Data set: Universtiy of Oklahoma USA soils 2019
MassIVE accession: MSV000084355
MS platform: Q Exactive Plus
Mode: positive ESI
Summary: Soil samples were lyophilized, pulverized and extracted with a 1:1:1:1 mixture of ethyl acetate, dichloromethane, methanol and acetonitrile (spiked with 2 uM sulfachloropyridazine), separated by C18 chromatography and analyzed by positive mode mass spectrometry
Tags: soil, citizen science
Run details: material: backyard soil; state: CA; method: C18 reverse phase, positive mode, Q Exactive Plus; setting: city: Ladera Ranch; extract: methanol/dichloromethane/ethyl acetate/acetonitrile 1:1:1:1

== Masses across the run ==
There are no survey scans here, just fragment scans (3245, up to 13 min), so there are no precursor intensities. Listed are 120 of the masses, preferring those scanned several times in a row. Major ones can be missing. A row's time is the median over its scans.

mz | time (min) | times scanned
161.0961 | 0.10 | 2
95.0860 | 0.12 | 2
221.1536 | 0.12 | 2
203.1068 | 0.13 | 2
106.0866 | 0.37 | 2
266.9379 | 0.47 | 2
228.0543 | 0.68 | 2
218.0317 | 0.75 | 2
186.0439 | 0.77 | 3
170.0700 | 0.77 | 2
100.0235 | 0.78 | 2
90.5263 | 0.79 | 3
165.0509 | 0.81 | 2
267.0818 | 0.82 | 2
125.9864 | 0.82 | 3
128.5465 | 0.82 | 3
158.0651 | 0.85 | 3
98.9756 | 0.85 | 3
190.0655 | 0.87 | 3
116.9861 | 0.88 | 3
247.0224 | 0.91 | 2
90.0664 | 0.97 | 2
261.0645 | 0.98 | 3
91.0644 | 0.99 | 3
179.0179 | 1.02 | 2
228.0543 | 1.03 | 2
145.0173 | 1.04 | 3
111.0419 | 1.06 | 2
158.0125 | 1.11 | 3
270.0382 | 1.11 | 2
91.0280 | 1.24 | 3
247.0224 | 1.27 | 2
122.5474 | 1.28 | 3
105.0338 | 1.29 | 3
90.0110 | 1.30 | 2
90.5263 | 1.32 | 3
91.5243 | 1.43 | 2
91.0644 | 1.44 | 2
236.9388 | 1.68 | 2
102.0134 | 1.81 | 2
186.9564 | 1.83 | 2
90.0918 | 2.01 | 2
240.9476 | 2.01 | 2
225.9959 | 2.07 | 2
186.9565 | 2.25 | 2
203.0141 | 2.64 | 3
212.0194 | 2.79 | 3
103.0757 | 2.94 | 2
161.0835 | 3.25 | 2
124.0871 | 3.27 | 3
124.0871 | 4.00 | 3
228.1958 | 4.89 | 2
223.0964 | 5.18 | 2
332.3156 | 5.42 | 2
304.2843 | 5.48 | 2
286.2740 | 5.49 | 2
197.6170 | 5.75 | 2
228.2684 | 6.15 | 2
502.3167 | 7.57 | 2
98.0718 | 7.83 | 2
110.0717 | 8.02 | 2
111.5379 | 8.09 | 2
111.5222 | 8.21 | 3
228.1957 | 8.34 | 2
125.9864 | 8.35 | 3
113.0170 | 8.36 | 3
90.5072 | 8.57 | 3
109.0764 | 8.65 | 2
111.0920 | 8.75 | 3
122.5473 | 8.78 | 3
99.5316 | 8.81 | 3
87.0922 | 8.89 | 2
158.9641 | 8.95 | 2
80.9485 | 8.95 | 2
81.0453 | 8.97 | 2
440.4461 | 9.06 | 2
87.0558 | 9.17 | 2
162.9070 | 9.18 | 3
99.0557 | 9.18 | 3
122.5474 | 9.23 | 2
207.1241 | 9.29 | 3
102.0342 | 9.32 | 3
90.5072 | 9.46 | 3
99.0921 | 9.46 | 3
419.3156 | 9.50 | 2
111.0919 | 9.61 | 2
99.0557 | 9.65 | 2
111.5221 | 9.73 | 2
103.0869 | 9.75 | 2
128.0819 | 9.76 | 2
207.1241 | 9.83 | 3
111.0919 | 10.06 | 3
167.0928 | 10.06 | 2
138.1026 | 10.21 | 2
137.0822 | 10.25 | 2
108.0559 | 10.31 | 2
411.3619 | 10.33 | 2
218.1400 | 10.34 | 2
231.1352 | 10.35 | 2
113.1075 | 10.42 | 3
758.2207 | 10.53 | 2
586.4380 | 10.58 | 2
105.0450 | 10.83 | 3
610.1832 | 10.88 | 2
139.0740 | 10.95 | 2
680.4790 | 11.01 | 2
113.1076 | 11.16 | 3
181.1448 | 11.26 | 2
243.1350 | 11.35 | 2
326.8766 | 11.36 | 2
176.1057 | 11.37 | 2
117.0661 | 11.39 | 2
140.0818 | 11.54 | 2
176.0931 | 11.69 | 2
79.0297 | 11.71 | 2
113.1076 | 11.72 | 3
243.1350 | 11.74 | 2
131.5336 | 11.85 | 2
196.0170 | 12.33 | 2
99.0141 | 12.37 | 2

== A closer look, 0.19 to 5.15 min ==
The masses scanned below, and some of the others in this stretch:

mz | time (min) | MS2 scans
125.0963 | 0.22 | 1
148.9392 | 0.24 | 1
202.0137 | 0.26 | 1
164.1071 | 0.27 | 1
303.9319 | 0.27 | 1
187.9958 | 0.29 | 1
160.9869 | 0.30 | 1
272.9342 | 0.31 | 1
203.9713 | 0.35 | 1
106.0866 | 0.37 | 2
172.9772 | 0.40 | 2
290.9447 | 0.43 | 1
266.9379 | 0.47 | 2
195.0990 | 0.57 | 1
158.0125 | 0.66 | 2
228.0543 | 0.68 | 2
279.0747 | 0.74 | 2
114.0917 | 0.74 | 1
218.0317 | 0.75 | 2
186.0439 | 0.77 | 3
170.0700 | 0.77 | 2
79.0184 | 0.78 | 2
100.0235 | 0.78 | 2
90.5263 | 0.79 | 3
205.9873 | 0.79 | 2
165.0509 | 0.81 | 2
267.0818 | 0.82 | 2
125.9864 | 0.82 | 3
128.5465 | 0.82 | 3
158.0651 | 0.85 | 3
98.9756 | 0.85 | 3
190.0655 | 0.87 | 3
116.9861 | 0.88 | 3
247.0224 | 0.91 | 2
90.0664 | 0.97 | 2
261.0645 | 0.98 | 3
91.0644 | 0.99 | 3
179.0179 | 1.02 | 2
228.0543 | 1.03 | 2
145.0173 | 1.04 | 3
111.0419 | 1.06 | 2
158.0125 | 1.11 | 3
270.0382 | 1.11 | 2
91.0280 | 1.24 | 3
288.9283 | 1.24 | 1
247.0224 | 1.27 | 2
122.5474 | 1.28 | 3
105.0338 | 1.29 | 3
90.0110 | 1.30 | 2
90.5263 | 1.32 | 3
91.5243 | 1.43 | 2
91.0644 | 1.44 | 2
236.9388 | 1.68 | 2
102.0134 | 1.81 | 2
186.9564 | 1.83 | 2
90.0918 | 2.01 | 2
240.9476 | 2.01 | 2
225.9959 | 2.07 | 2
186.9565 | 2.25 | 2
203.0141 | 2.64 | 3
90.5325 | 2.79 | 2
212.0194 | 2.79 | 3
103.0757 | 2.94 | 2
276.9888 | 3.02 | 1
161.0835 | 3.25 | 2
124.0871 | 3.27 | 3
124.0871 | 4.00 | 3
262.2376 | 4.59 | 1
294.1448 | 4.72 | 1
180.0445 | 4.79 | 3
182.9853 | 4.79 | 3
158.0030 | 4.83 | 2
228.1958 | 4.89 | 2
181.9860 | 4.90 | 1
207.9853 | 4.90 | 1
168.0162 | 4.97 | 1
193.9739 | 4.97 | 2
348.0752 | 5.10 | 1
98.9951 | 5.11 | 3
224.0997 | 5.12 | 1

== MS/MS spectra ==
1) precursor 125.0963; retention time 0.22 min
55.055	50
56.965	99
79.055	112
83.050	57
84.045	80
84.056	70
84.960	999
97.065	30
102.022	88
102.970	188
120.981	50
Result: Ion C8H13O+, likely [M+H]+ of C8H12O; structure open. Some main peaks are unassigned, so the spectrum may be mixed.

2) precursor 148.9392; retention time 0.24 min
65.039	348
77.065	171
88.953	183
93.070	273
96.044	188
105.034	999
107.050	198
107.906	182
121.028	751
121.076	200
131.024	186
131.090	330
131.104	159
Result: No formula scored well. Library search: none.

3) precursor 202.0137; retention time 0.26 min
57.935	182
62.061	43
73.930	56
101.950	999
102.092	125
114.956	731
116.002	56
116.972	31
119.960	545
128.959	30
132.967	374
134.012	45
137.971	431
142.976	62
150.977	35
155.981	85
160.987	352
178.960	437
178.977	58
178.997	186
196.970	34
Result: Reads as inorganic or metal-containing ion. Estimated probability 0.80.

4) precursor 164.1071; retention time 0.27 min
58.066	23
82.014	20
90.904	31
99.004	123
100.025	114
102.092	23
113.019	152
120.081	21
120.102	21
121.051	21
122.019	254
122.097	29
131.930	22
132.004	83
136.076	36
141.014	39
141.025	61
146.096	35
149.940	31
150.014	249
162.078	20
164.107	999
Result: Ion C10H14NO+, likely [M+H]+ of C10H13NO; structure open.

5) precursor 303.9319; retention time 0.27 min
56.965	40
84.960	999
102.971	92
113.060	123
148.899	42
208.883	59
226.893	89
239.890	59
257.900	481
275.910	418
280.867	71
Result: Reads as inorganic or metal-containing ion. Estimated probability 0.65.

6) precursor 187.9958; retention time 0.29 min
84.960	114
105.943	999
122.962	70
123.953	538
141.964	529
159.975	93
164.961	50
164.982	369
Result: Reads as inorganic or metal-containing ion. Estimated probability 0.80.

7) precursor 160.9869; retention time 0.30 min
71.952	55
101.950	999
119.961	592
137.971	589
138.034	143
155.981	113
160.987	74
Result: Reads as inorganic or metal-containing ion. Estimated probability 0.80.

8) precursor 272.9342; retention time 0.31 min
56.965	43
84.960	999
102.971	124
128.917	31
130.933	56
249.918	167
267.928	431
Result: Reads as inorganic or metal-containing ion. Estimated probability 0.80.

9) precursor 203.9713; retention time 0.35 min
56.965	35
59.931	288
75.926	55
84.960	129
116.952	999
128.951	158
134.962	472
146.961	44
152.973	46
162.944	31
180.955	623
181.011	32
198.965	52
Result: Reads as inorganic or metal-containing ion. Estimated probability 0.80.

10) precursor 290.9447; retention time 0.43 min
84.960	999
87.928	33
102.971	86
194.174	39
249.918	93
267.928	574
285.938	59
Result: Reads as inorganic or metal-containing ion. Estimated probability 0.80.

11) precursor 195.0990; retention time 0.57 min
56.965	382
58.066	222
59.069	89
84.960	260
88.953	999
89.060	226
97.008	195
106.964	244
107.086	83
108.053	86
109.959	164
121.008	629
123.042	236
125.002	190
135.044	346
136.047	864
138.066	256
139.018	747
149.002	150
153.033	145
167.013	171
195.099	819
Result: Ion formula probably C9H16NaO3+. The call may need more than this one scan. Some main peaks are unassigned, so the spectrum may be mixed.

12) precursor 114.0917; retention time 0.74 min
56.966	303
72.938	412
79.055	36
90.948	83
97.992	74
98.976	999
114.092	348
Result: Ion formula probably C6H12NO+. This ion alone may not settle the call. Some main peaks are unassigned, so the spectrum may be mixed.

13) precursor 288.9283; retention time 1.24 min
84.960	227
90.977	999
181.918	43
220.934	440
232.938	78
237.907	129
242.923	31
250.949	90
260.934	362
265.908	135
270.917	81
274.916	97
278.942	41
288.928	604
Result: Reads as inorganic or metal-containing ion. Estimated probability 0.80.

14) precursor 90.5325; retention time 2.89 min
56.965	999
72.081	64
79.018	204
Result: No formula scored well. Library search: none.

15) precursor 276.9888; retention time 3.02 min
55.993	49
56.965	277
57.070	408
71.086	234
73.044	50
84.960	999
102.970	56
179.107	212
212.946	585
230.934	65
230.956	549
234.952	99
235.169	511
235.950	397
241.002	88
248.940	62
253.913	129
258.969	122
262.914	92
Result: Reads as inorganic or metal-containing ion. Estimated probability 0.80.

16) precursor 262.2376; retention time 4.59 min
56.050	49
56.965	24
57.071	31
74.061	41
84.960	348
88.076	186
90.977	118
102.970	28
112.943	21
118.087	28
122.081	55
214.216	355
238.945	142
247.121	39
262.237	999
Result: Ion formula probably C14H32NO3+. Estimated probability 0.61.
Peak assignments:
262.237: C14H32NO3+ precursor
214.216: C13H28NO+ loss of CH4O2
122.081: C4H12NO3+ loss of C10H20
118.087: C5H12NO2+ loss of C9H20O
88.076: C4H10NO+ loss of C10H22O2
74.061: C3H8NO+ loss of C11H24O2
57.071: C4H9+
56.050: C3H6N+
Candidates for C14H32NO3 [M]+, with the chance of each:
0.08 CCCCCCCCCC[N+](O)(CCO)CCO (in silico)
0.05 CCCCCCCCCC[N+](CO)(CO)CCO (in silico)
0.87 not listed

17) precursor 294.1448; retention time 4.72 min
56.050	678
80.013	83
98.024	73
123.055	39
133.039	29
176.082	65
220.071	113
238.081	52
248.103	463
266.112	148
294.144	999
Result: Ion C14H20N3O4+, likely [M+H]+ of C14H19N3O4; structure open. Estimated probability 0.74.
Peak assignments:
294.144: C14H20N3O4+ precursor
248.103: C12H14N3O3+ loss of C2H6O
220.071: C10H10N3O3+ loss of C4H10O
176.082: C9H10N3O+ loss of C5H10O3
123.055: C6H7N2O+ loss of C8H13NO3
98.024: C4H4NO2+ loss of C10H16N2O2
80.013: C4H2NO+
56.050: C3H6N+

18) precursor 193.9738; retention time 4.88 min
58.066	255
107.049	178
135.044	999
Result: No formula scored well. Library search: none.

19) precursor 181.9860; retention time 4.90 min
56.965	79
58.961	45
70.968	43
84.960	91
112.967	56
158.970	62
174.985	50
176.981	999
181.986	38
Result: Reads as inorganic or metal-containing ion. Estimated probability 0.80.

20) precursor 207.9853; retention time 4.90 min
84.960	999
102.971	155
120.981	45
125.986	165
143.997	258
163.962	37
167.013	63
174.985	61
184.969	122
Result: Reads as inorganic or metal-containing ion. Estimated probability 0.80.

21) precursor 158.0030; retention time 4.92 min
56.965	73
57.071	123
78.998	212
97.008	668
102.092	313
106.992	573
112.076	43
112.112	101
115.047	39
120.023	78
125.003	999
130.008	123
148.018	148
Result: Mass differences fit CO to 130.008. No formula scored well. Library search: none.

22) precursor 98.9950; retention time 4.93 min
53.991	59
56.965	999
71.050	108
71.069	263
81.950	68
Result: Reads as inorganic or metal-containing ion. This scan alone may not settle the call. Estimated probability 0.78.

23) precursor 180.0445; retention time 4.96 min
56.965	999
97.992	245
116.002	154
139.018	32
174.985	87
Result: Reads as calcium adduct ion (CaC6H10N3O+). Estimated probability 0.59.

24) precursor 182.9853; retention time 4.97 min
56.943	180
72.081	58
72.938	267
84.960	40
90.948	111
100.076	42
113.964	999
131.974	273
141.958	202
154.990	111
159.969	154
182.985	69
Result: Reads as inorganic or metal-containing ion. Estimated probability 0.80.

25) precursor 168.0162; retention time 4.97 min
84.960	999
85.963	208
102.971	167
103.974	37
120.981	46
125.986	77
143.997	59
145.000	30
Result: Reads as inorganic or metal-containing ion. Estimated probability 0.80.

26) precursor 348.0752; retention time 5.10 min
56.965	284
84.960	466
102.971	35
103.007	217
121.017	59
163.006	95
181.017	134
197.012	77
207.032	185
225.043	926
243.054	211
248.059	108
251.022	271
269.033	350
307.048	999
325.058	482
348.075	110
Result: Reads as metal adduct ion. Estimated probability 0.64.

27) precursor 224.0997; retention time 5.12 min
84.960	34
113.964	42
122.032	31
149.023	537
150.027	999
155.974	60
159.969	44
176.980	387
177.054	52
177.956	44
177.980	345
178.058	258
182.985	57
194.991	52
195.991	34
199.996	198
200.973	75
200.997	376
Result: Ion formula C12H15O4+; adduct and structure open. What was isolated is the M+1 isotope of that ion.

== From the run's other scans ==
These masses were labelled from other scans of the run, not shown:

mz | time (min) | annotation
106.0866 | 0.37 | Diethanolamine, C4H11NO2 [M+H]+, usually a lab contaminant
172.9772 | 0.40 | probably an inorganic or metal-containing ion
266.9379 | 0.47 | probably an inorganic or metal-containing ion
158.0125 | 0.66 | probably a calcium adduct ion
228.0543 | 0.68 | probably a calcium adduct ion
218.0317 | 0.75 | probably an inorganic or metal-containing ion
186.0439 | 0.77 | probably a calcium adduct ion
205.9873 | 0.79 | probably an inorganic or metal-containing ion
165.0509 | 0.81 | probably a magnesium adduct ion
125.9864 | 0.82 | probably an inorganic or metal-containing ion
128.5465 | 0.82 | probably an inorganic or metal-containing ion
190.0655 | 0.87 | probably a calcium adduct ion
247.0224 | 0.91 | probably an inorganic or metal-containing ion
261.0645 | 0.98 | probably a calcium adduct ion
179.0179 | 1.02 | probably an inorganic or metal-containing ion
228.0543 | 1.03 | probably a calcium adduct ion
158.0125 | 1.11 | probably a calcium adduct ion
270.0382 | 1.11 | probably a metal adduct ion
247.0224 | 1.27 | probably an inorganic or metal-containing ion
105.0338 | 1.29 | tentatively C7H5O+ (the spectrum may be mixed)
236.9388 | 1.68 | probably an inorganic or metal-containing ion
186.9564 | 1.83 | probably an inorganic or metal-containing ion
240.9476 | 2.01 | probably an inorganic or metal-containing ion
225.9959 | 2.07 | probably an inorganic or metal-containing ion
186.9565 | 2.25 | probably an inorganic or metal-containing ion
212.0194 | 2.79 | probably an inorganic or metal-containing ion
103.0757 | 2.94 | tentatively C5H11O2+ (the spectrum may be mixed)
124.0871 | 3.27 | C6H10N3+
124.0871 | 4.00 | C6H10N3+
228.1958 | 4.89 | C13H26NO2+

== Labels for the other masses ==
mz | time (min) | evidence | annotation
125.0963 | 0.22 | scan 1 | probably C8H12O [M+H]+ (the spectrum may be mixed)
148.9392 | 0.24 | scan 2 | unassigned
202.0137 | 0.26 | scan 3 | probably an inorganic or metal-containing ion
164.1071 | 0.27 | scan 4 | probably C10H13NO [M+H]+
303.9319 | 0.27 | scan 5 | probably an inorganic or metal-containing ion
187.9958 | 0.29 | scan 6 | probably an inorganic or metal-containing ion
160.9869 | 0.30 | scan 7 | probably an inorganic or metal-containing ion
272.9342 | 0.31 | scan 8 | probably an inorganic or metal-containing ion
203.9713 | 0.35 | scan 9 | probably an inorganic or metal-containing ion
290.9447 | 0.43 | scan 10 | probably an inorganic or metal-containing ion
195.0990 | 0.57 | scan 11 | tentatively C9H16NaO3+ (the spectrum may be mixed)
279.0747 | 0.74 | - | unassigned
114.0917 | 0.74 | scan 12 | tentatively C6H12NO+ (the spectrum may be mixed)
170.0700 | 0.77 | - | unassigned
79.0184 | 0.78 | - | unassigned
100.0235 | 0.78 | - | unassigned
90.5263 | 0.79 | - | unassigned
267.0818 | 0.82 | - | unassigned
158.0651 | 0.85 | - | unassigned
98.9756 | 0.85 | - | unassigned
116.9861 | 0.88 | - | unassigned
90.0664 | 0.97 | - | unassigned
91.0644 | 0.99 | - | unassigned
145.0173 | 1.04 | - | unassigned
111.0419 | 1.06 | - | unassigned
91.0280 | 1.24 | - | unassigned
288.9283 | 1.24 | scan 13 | probably an inorganic or metal-containing ion
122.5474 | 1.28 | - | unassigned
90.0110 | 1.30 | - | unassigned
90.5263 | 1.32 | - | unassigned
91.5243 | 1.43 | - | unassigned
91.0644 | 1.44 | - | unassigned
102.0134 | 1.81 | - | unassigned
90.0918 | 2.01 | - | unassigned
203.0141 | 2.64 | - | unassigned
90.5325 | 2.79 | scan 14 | unassigned
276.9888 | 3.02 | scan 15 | probably an inorganic or metal-containing ion
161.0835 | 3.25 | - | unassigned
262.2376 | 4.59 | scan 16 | tentatively C14H32NO3+
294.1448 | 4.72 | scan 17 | probably C14H19N3O4 [M+H]+
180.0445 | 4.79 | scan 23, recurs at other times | probably a calcium adduct ion (perhaps background, or a peak's tail)
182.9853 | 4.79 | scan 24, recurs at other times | probably an inorganic or metal-containing ion (perhaps background, or a peak's tail)
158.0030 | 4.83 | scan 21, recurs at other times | unassigned (perhaps background, or a peak's tail)
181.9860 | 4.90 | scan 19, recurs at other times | probably an inorganic or metal-containing ion (perhaps background, or a peak's tail)
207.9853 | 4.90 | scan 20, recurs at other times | probably an inorganic or metal-containing ion (perhaps background, or a peak's tail)
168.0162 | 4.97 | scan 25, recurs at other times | probably an inorganic or metal-containing ion (perhaps background, or a peak's tail)
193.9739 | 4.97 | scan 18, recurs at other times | unassigned (perhaps background, or a peak's tail)
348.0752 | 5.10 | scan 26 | probably a metal adduct ion
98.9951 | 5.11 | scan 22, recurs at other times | probably an inorganic or metal-containing ion (perhaps background, or a peak's tail)
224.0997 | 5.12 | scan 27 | perhaps an isotope peak of C12H15O4+